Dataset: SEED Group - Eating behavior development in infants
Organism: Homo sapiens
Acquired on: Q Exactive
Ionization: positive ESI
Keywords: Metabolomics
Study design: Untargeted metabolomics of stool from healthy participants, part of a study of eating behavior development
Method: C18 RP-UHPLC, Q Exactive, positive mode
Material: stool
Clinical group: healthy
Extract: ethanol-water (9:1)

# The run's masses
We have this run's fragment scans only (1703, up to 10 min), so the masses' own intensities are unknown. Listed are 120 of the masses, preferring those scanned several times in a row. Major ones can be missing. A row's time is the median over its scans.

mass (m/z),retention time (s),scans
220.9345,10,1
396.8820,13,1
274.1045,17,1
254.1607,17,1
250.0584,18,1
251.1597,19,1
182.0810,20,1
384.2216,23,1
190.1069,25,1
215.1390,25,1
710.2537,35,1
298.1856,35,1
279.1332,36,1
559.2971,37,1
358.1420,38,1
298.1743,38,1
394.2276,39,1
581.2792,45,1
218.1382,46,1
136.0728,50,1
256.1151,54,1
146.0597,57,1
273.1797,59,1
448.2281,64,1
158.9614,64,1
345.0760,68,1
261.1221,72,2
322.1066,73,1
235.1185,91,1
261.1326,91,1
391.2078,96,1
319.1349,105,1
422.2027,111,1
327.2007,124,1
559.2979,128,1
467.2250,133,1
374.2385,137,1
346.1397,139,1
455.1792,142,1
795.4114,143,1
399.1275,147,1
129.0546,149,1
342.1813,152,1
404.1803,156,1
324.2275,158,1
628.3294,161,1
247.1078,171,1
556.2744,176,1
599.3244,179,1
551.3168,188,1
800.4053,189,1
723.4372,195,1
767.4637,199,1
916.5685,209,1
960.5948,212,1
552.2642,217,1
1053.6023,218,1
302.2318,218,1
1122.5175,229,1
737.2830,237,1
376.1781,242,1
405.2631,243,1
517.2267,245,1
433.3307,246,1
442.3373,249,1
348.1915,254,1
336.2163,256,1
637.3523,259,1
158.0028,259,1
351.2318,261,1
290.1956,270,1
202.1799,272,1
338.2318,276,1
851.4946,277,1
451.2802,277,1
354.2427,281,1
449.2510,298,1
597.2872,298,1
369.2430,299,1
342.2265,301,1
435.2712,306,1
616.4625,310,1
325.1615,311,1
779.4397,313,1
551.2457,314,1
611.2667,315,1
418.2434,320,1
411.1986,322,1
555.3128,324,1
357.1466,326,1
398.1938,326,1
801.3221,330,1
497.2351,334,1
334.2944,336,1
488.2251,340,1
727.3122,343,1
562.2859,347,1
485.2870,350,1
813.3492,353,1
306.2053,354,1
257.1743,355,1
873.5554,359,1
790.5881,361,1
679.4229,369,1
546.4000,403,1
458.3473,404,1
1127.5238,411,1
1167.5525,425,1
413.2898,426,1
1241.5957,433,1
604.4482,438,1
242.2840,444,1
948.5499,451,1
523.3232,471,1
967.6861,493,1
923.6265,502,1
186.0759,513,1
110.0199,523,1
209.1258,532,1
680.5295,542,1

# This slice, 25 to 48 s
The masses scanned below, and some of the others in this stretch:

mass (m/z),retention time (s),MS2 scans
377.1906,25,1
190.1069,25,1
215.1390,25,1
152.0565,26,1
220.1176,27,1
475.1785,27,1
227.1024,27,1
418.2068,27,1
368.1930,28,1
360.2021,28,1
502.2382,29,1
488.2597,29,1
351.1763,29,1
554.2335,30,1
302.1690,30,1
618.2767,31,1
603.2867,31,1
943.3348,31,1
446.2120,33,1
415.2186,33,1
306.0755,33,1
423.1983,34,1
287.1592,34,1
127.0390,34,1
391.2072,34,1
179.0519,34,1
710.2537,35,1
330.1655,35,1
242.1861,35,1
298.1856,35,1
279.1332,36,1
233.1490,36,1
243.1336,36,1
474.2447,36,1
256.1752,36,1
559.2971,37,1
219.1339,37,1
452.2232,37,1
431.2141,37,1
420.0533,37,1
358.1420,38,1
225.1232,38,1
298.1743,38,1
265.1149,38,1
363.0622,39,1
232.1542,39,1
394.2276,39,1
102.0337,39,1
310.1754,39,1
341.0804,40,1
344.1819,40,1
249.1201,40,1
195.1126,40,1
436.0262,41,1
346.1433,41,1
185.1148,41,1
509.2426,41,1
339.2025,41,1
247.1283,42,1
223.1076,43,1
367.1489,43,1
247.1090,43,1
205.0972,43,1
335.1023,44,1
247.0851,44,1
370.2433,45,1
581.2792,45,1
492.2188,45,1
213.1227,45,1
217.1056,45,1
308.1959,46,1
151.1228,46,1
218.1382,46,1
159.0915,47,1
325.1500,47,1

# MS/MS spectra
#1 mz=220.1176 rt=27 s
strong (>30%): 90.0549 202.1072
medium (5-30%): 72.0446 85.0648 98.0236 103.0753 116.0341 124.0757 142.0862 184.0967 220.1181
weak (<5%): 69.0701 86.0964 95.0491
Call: C9H17NO5, seen as [M+H]+. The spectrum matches pantothenic acid, CC(C)(CO)C(O)C(=O)NCCC(=O)O (MSI level 2).
Peak assignments: 220.1181 precursor; 202.1072 C9H16NO4+ loss of H2O; 184.0967 C9H14NO3+ loss of 2 H2O; 142.0862 C7H12NO2+ loss of C2H6O3; 124.0757 C7H10NO+; 116.0341 C4H6NO3+; 103.0753 C5H11O2+; 98.0236 C4H4NO2+; 95.0491 C6H7O+; 90.0549 C3H8NO2+; 86.0964 C5H12N+; 85.0648 C5H9O+; 72.0446 C3H6NO+; 69.0701 C5H9+

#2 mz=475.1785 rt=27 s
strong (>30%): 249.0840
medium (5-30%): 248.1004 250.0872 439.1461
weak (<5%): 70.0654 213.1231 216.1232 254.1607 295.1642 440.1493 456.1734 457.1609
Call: Ion formula C20H28N4NaO8+; adduct and structure open. Likely class: Carboxylic acids and derivatives.
Peak assignments: 249.0840 C10H14N2NaO4+; 248.1004 C10H15N3NaO3+

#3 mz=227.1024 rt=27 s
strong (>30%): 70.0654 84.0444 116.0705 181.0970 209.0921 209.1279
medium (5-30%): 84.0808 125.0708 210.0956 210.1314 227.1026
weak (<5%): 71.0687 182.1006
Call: C10H14N2O4, seen as [M+H]+. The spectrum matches PyroGlu-Pro, N1(C(=O)C2CCC(=O)N2)CCCC1C(=O)O (MSI level 2).
Peak assignments: 227.1026 precursor; 209.0921 C10H13N2O3+ loss of H2O; 181.0970 C9H13N2O2+ loss of CH2O2; 125.0708 C6H9N2O+; 116.0705 C5H10NO2+; 84.0808 C5H10N+; 84.0444 C4H6NO+; 70.0654 C4H8N+ pyrrolinium (proline/pyrrolidine immonium)

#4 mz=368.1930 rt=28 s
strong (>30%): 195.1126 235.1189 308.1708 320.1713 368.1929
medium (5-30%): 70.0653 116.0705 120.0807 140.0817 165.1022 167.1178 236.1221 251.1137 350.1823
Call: Tentative composition C16H26N5O5+.
Peak assignments: 368.1929 precursor; 350.1823 C16H24N5O4+ loss of H2O; 320.1713 C15H22N5O3+ loss of CH4O2; 308.1708 C14H22N5O3+ loss of C2H4O2; 251.1137 C11H15N4O3+; 235.1189 C11H15N4O2+; 195.1126 C10H15N2O2+; 167.1178 C9H15N2O+; 165.1022 C9H13N2O+; 140.0817 C6H10N3O+; 120.0807 C8H10N+; 116.0705 C5H10NO2+; 70.0653 C4H8N+

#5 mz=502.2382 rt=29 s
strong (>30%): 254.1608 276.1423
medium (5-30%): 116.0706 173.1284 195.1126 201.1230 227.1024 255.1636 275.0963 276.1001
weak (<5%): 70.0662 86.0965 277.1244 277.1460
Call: Small ions: 173.1284 C8H17N2O2+, 116.0706 C5H10NO2+. No confident formula. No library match.

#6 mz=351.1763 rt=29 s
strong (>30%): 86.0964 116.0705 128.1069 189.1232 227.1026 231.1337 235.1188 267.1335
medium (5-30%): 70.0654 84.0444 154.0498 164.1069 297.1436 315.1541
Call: Ion C14H27N2O8+, likely [M+H]+ of C14H26N2O8; structure open.
Peak assignments: 315.1541 C14H23N2O6+ loss of 2 H2O; 297.1436 C14H21N2O5+ loss of 3 H2O; 267.1335 C13H19N2O4+; 231.1337 C10H19N2O4+; 189.1232 C8H17N2O3+; 164.1069 C10H14NO+; 154.0498 C7H8NO3+; 128.1069 C7H14NO+; 116.0705 C5H10NO2+; 86.0964 C5H12N+; 84.0444 C4H6NO+; 70.0654 C4H8N+

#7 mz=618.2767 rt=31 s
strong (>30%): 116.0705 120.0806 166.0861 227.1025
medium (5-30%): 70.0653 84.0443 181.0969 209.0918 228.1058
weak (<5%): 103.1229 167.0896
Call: Ion formula C29H40N5O10+; adduct and structure open. Likely class: Polypeptides.
Peak assignments: 227.1025 C10H15N2O4+; 209.0918 C10H13N2O3+; 181.0969 C9H13N2O2+; 166.0861 C9H12NO2+; 120.0806 C8H10N+; 116.0705 C5H10NO2+; 84.0443 C4H6NO+; 70.0653 C4H8N+

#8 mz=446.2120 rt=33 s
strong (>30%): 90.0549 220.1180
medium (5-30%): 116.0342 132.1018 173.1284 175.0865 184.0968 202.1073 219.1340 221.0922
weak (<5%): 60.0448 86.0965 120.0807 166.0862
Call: Small ions: 173.1284 C8H17N2O2+, 132.1018 C6H14NO2+, 116.0342 C4H6NO3+, 90.0549 C3H8NO2+. Formula candidates: C19H32N3O9+ 0.26. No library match.

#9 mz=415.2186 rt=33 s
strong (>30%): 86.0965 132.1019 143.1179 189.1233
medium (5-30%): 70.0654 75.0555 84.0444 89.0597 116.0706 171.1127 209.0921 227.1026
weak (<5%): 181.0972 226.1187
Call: Ion C18H31N4O7+, likely [M+H]+ of C18H30N4O7; structure open.
Peak assignments: 227.1026 C10H15N2O4+; 209.0921 C10H13N2O3+; 189.1233 C8H17N2O3+; 171.1127 C8H15N2O2+; 143.1179 C7H15N2O+; 132.1019 C6H14NO2+; 116.0706 C5H10NO2+; 89.0597 C4H9O2+; 86.0965 C5H12N+; 84.0444 C4H6NO+; 75.0555 C2H7N2O+; 70.0654 C4H8N+

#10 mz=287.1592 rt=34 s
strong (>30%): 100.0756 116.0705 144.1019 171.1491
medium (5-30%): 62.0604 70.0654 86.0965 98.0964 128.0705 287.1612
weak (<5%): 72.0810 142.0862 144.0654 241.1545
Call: Ion C13H23N2O5+, likely [M+H]+ of C13H22N2O5; structure open. Likely class: Carboxylic acids and derivatives.
Peak assignments: 287.1612 precursor; 241.1545 C12H21N2O3+ loss of CH2O2; 171.1491 C9H19N2O+; 144.1019 C7H14NO2+; 128.0705 C6H10NO2+; 116.0705 C5H10NO2+; 100.0756 C5H10NO+; 98.0964 C6H12N+; 86.0965 C5H12N+; 72.0810 C4H10N+; 70.0654 C4H8N+; 62.0604 C2H8NO+

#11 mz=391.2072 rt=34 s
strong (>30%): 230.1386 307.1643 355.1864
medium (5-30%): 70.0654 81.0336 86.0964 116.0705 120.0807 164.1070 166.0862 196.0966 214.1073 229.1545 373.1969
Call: Ion C17H31N2O8+, likely [M+H]+ of C17H30N2O8; structure open. Likely class: Carboxylic acids and derivatives.
Peak assignments: 373.1969 C17H29N2O7+ loss of H2O; 355.1864 C17H27N2O6+ loss of 2 H2O; 307.1643 C16H23N2O4+; 230.1386 C11H20NO4+; 229.1545 C11H21N2O3+; 214.1073 C10H16NO4+; 196.0966 C10H14NO3+; 166.0862 C9H12NO2+; 164.1070 C10H14NO+; 120.0807 C8H10N+; 116.0705 C5H10NO2+; 86.0964 C5H12N+; 81.0336 C5H5O+; 70.0654 C4H8N+
Candidates for C17H30N2O8 [M+H]+, with the chance of each: CC(C)CC(NCC(=O)C(O)C(O)C(O)CO)C(=O)N1CCCC1C(=O)O (in silico): 0.15; something else: 0.85

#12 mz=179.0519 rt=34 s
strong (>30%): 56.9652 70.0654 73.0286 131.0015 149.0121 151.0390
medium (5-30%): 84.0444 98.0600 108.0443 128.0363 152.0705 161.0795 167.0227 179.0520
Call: No confident formula. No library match.

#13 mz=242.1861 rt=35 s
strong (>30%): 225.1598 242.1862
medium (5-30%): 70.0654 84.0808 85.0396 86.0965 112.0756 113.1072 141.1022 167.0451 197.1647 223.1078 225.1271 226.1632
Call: Ion C12H24N3O2+, likely [M+H]+ of C12H23N3O2; structure open.
Peak assignments: 242.1862 precursor; 225.1598 C12H21N2O2+ loss of NH3; 197.1647 C11H21N2O+ loss of CH3NO; 141.1022 C7H13N2O+; 113.1072 C6H13N2+; 112.0756 C6H10NO+; 86.0965 C5H12N+; 85.0396 C3H5N2O+; 84.0808 C5H10N+; 70.0654 C4H8N+
Candidates for C12H23N3O2 [M+H]+, with the chance of each: 3-(4-aminobutyl)-6-(2-methylpropyl)piperazine-2,5-dione, CC(C)CC1NC(=O)C(CCCCN)NC1=O: 0.40; 3-(4-aminobutyl)-6-[(2S)-butan-2-yl]piperazine-2,5-dione, CCC(C)C1NC(=O)C(CCCCN)NC1=O (in silico): 0.10; something else: 0.50

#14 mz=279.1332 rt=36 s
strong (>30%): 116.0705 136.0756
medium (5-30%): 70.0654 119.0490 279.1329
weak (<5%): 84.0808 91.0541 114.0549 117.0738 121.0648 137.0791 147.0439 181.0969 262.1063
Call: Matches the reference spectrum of tyrosyl-proline. Formula C14H18N2O4, ion [M+H]+, structure NC(Cc1ccc(O)cc1)C(=O)N1CCCC1C(=O)O.
Peak assignments: 279.1329 precursor; 262.1063 C14H16NO4+ loss of NH3; 147.0439 C9H7O2+; 136.0756 C8H10NO+ tyrosine immonium; 121.0648 C8H9O+; 119.0490 C8H7O+; 116.0705 C5H10NO2+; 114.0549 C5H8NO2+; 91.0541 C7H7+ benzyl/tropylium; 70.0654 C4H8N+ pyrrolinium (proline/pyrrolidine immonium)

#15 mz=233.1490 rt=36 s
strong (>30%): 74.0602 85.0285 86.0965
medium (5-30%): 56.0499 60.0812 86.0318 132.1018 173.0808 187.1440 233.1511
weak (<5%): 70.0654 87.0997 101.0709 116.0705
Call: Ion C10H21N2O4+, likely [M+H]+ of C10H20N2O4; structure open. Likely class: Carboxylic acids and derivatives.
Peak assignments: 233.1511 precursor; 187.1440 C9H19N2O2+ loss of CH2O2; 173.0808 C8H13O4+ loss of C2H8N2; 132.1018 C6H14NO2+; 116.0705 C5H10NO2+; 101.0709 C4H9N2O+; 86.0965 C5H12N+; 85.0285 C4H5O2+; 74.0602 C3H8NO+; 70.0654 C4H8N+; 60.0812 C3H10N+; 56.0499 C3H6N+

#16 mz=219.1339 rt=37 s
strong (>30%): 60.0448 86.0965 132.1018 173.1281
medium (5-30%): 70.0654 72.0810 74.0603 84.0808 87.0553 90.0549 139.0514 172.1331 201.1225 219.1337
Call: Formula C9H18N2O4, ion [M+H]+. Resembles Serylleucine (OCC(N)C(=O)NC(CC(C)C)C(=O)O) but not peak for peak; possibly an isomer. Ambiguous: Ser-Ile (CCC(C)C(NC(=O)C(N)CO)C(=O)O) fits too. Compound class: Carboxylic acids and derivatives.
Peak assignments: 219.1337 precursor; 201.1225 C9H17N2O3+ loss of H2O; 173.1281 C8H17N2O2+ loss of CH2O2; 132.1018 C6H14NO2+ loss of C3H5NO2; 90.0549 C3H8NO2+; 87.0553 C3H7N2O+; 86.0965 C5H12N+; 72.0810 C4H10N+; 70.0654 C4H8N+; 60.0448 C2H6NO+

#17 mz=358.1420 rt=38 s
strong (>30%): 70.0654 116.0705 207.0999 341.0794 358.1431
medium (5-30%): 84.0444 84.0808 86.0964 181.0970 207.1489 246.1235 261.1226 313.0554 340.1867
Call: Small ions: 116.0705 C5H10NO2+, 86.0964 C5H12N+, 84.0808 C5H10N+, 84.0444 C4H6NO+, 70.0654 C4H8N+. No confident formula. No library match.

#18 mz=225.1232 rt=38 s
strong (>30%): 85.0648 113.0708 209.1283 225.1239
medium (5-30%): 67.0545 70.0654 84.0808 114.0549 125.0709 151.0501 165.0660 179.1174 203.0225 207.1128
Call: Ion formula C11H17N2O3+; adduct and structure open.
Peak assignments: 225.1239 precursor; 207.1128 C11H15N2O2+ loss of H2O; 179.1174 C10H15N2O+ loss of CH2O2; 165.0660 C8H9N2O2+ loss of C3H8O; 151.0501 C7H7N2O2+ loss of C4H10O; 125.0709 C6H9N2O+; 114.0549 C5H8NO2+; 113.0708 C5H9N2O+; 85.0648 C5H9O+; 84.0808 C5H10N+; 70.0654 C4H8N+; 67.0545 C5H7+

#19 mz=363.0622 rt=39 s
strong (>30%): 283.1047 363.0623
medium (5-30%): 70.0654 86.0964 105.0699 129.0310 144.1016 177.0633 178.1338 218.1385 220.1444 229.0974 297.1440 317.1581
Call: Tentatively cyclo(Pro-sTyr), O=C1NC(Cc2ccc(OS(=O)(=O)O)cc2)C(=O)N2CCCC12 or a related isomer (C14H16N2O6S, [M+Na]+). Likely class: Carboxylic acids and derivatives. This ion alone may not settle the call.
Peak assignments: 363.0623 precursor; 283.1047 C14H16N2NaO3+ loss of SO3; 229.0974 C13H13N2O2+; 177.0633 C7H10N2NaO2+; 129.0310 C7H6NaO+; 105.0699 C8H9+; 86.0964 C5H12N+; 70.0654 C4H8N+

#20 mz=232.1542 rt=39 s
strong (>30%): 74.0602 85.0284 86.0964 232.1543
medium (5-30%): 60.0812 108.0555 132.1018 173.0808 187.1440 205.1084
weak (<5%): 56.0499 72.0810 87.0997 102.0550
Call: Lipid: CAR 4:0 (C11H21NO4, [M+H]+).
Peak assignments: 232.1543 precursor; 173.0808 C8H13O4+ loss of C3H9N; 132.1018 C6H14NO2+; 102.0550 C4H8NO2+; 86.0964 C5H12N+; 85.0284 C4H5O2+; 74.0602 C3H8NO+; 72.0810 C4H10N+; 60.0812 C3H10N+; 56.0499 C3H6N+

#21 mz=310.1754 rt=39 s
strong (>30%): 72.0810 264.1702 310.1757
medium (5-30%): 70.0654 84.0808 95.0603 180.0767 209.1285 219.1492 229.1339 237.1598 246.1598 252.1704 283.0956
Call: Tentative composition C15H24N3O4+.
Peak assignments: 310.1757 precursor; 264.1702 C14H22N3O2+ loss of CH2O2; 252.1704 C13H22N3O2+ loss of C2H2O2; 246.1598 C14H20N3O+ loss of CH2O2 + H2O; 237.1598 C13H21N2O2+ loss of C2H3NO2; 229.1339 C14H17N2O+; 219.1492 C13H19N2O+ loss of C2H5NO3; 209.1285 C11H17N2O2+; 180.0767 C8H10N3O2+; 95.0603 C5H7N2+; 84.0808 C5H10N+; 72.0810 C4H10N+; 70.0654 C4H8N+

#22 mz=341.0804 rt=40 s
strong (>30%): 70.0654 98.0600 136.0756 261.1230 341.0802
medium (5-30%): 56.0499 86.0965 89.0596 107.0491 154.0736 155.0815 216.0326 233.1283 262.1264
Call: Elutes with scan 19, and the two masses fit one molecule, C14H16N2O6S, as [M+Na]+ there and [M+H]+ here. [M+H]+ of C14H16N2O6S; probably cyclo(Pro-sTyr), O=C1NC(Cc2ccc(OS(=O)(=O)O)cc2)C(=O)N2CCCC12 or a near isomer. Likely class: Carboxylic acids and derivatives.
Peak assignments: 341.0802 precursor; 261.1230 C14H17N2O3+ loss of SO3; 233.1283 C13H17N2O2+; 216.0326 C8H10NO4S+; 155.0815 C7H11N2O2+; 154.0736 C7H10N2O2+•; 136.0756 C8H10NO+; 107.0491 C7H7O+; 98.0600 C5H8NO+; 89.0596 C4H9O2+; 86.0965 C5H12N+; 70.0654 C4H8N+; 56.0499 C3H6N+

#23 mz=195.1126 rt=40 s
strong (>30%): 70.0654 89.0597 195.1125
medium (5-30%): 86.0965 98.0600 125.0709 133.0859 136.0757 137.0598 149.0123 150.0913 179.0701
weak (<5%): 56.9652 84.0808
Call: Ion formula C10H15N2O2+; adduct and structure open. Possibly formed in the source.
Peak assignments: 195.1125 precursor; 150.0913 C9H12NO+ loss of CH3NO; 137.0598 C8H9O2+ loss of C2H6N2; 136.0757 C8H10NO+ loss of C2H5NO; 125.0709 C6H9N2O+ loss of C4H6O; 98.0600 C5H8NO+ loss of C5H7NO; 86.0965 C5H12N+; 84.0808 C5H10N+; 70.0654 C4H8N+

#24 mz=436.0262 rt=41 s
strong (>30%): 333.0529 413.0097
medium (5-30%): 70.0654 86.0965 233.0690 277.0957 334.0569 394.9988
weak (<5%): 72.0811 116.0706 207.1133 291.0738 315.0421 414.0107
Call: Small ions: 86.0965 C5H12N+, 70.0654 C4H8N+. No confident formula. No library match.

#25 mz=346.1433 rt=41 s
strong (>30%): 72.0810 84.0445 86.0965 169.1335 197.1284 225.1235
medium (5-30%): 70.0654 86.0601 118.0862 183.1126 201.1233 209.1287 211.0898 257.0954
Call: Tentative composition C14H24N3O5S+.
Peak assignments: 257.0954 C11H17N2O3S+ loss of C3H7NO2; 225.1235 C11H17N2O3+; 211.0898 C10H15N2OS+; 209.1287 C11H17N2O2+; 201.1233 C9H17N2O3+; 197.1284 C10H17N2O2+; 183.1126 C9H15N2O2+; 169.1335 C9H17N2O+; 118.0862 C5H12NO2+; 86.0965 C5H12N+; 86.0601 C4H8NO+; 84.0445 C4H6NO+; 72.0810 C4H10N+; 70.0654 C4H8N+

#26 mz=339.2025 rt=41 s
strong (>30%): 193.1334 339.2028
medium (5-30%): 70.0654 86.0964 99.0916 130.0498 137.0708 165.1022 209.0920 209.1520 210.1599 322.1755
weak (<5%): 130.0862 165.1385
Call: Tentative composition C16H27N4O4+. This ion alone may not settle the call.
Peak assignments: 339.2028 precursor; 322.1755 C16H24N3O4+ loss of NH3; 210.1599 C11H20N3O+; 209.1520 C11H19N3O+•; 209.0920 C10H13N2O3+; 193.1334 C11H17N2O+; 165.1385 C10H17N2+; 165.1022 C9H13N2O+; 137.0708 C7H9N2O+; 130.0862 C6H12NO2+; 130.0498 C5H8NO3+; 99.0916 C5H11N2+; 86.0964 C5H12N+; 70.0654 C4H8N+

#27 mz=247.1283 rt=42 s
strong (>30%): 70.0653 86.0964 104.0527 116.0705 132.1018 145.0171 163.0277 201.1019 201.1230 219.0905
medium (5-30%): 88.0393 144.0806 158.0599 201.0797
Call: Ion formula C10H19N2O5+; adduct and structure open. Likely class: Carboxylic acids and derivatives.
Peak assignments: 201.1230 C9H17N2O3+ loss of CH2O2; 158.0599 C10H8NO+; 132.1018 C6H14NO2+; 116.0705 C5H10NO2+; 88.0393 C3H6NO2+; 86.0964 C5H12N+; 70.0653 C4H8N+
Candidates for C10H18N2O5 [M+H]+, with the chance of each: aspartylleucine, CC(C)CC(NC(=O)C(N)CC(=O)O)C(=O)O: 0.15; Asp-Ile, CCC(C)C(NC(=O)C(N)CC(=O)O)C(=O)O: 0.06; something else: 0.79

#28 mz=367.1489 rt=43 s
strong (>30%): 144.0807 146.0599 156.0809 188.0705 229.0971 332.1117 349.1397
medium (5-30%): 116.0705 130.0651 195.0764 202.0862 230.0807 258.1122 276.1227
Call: Level 3: C17H22N2O7 | [M+H]+ | 1-beta-D-Glucopyranosyl-L-tryptophan or isomer | NC(Cc1cn(C2OC(CO)C(O)C(O)C2O)c2ccccc12)C(=O)O. Compound class: Nucleosides, nucleotides, and analogues / Nucleoside and nucleotide analogues.
Peak assignments: 332.1117 C17H18NO6+ loss of H2O + NH3; 276.1227 C15H18NO4+ loss of C2H5NO3; 258.1122 C15H16NO3+; 230.0807 C13H12NO3+; 229.0971 C13H13N2O2+; 202.0862 C12H12NO2+; 188.0705 C11H10NO2+; 156.0809 C11H10N+; 146.0599 C9H8NO+; 144.0807 C10H10N+; 130.0651 C9H8N+

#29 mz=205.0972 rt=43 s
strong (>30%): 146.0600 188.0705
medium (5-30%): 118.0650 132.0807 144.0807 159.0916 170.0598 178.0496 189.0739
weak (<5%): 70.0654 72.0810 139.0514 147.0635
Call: Putatively Tryptophan (C11H12N2O2, [M+H]+): NC(Cc1c[nH]c2ccccc12)C(=O)O The spectrum does not separate it from O=C(O)CNCc1c[nH]c2ccccc12. Belongs to Organoheterocyclic compounds > Indoles and derivatives.
Peak assignments: 188.0705 C11H10NO2+ loss of NH3; 170.0598 C11H8NO+ loss of H2O + NH3; 159.0916 C10H11N2+ loss of CH2O2; 146.0600 C9H8NO+ loss of C2H5NO; 144.0807 C10H10N+ loss of CH3NO2; 132.0807 C9H10N+ loss of C2H3NO2; 118.0650 C8H8N+ loss of C3H5NO2

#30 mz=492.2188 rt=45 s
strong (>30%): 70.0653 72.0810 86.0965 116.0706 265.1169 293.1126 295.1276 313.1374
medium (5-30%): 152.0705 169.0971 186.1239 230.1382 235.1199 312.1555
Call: Neutral losses: C6H12O6 to 312.1555. Small ions: 169.0971 C8H13N2O2+, 152.0705 C8H10NO2+, 116.0706 C5H10NO2+, 86.0965 C5H12N+, 72.0810 C4H10N+, 70.0653 C4H8N+. No confident formula. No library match.

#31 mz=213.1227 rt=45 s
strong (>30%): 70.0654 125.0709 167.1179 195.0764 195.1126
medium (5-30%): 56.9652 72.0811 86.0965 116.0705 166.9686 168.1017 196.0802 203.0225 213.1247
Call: Ion formula C10H17N2O3+; adduct and structure open. Likely class: Carboxylic acids and derivatives.
Peak assignments: 213.1247 precursor; 195.1126 C10H15N2O2+ loss of H2O; 168.1017 C9H14NO2+ loss of CH3NO; 167.1179 C9H15N2O+ loss of CH2O2; 125.0709 C6H9N2O+ loss of C4H8O2; 116.0705 C5H10NO2+ loss of C5H7NO; 86.0965 C5H12N+; 72.0811 C4H10N+; 70.0654 C4H8N+

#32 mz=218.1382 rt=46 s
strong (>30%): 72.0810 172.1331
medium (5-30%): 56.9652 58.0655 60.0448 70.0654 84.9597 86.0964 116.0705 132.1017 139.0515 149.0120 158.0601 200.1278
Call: Ion formula C10H20NO4+; adduct and structure open. Likely class: Carboxylic acids and derivatives.
Peak assignments: 200.1278 C10H18NO3+ loss of H2O; 172.1331 C9H18NO2+ loss of CH2O2; 132.1017 C6H14NO2+ loss of C4H6O2; 116.0705 C5H10NO2+; 86.0964 C5H12N+; 72.0810 C4H10N+; 70.0654 C4H8N+; 60.0448 C2H6NO+; 58.0655 C3H8N+

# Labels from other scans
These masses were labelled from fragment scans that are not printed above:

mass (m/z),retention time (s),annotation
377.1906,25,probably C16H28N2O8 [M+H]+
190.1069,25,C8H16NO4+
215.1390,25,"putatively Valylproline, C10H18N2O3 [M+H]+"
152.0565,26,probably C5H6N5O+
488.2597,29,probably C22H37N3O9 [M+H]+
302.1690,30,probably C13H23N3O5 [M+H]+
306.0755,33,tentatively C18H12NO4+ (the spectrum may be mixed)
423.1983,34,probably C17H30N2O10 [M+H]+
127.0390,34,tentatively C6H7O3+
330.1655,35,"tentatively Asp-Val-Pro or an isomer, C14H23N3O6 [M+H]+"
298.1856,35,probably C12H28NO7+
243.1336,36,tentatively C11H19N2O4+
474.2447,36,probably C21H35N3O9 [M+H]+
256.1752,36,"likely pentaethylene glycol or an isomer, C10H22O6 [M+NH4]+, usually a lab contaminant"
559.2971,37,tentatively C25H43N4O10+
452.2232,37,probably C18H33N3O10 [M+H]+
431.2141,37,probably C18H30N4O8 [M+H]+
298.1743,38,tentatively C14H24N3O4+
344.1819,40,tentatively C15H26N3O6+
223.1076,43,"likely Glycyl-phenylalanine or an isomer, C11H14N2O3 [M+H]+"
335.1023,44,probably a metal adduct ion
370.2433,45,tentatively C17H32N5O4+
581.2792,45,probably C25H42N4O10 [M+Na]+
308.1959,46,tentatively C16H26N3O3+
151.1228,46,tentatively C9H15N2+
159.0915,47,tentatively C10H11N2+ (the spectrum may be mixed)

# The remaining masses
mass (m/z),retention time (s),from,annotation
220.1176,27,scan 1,"putatively pantothenic acid, C9H17NO5 [M+H]+"
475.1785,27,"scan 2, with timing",probably [2M+Na]+ of the molecule that gives 227.1024 (putatively PyroGlu-Pro)
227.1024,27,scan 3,"putatively PyroGlu-Pro, C10H14N2O4 [M+H]+"
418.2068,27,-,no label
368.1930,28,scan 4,tentatively C16H26N5O5+
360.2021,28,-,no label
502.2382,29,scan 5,no label
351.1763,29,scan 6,probably C14H26N2O8 [M+H]+
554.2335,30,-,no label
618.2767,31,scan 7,C29H40N5O10+
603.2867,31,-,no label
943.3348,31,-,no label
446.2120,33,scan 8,no label
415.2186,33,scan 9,probably C18H30N4O7 [M+H]+
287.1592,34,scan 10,probably C13H22N2O5 [M+H]+
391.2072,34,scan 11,probably C17H30N2O8 [M+H]+
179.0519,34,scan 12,no label
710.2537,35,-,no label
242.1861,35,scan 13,probably C12H23N3O2 [M+H]+
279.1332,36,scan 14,"putatively tyrosyl-proline, C14H18N2O4 [M+H]+"
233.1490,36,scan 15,probably C10H20N2O4 [M+H]+
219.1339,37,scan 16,"tentatively Serylleucine or an isomer, C9H18N2O4 [M+H]+"
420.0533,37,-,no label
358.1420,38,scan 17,no label
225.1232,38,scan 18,C11H17N2O3+
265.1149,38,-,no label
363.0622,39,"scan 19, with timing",probably [M+Na]+ of the molecule that gives 341.0804 (likely cyclo(Pro-sTyr) or an isomer)
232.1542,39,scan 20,"CAR 4:0, C11H21NO4 [M+H]+"
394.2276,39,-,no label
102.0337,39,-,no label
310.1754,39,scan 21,tentatively C15H24N3O4+
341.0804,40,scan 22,"likely cyclo(Pro-sTyr) or an isomer, C14H16N2O6S [M+H]+"
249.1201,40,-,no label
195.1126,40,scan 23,C10H15N2O2+
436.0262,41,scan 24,no label
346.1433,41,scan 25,tentatively C14H24N3O5S+
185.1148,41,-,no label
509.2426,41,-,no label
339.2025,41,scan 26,tentatively C16H27N4O4+
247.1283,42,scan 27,C10H19N2O5+
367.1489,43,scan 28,"tentatively 1-beta-D-Glucopyranosyl-L-tryptophan or an isomer, C17H22N2O7 [M+H]+"
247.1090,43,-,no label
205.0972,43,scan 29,"putatively Tryptophan or an isomer, C11H12N2O2 [M+H]+"
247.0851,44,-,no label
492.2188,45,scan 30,no label
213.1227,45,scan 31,C10H17N2O3+
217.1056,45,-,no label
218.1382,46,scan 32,C10H20NO4+
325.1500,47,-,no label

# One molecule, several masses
- At 27 s, 2 masses probably come from one molecule, putatively PyroGlu-Pro (C10H14N2O4): 227.1024 [M+H]+ and 475.1785 [2M+Na]+.
- At 40 s, 2 masses probably come from one molecule, likely cyclo(Pro-sTyr) or an isomer (C14H16N2O6S): 341.0804 [M+H]+ and 363.0622 [M+Na]+.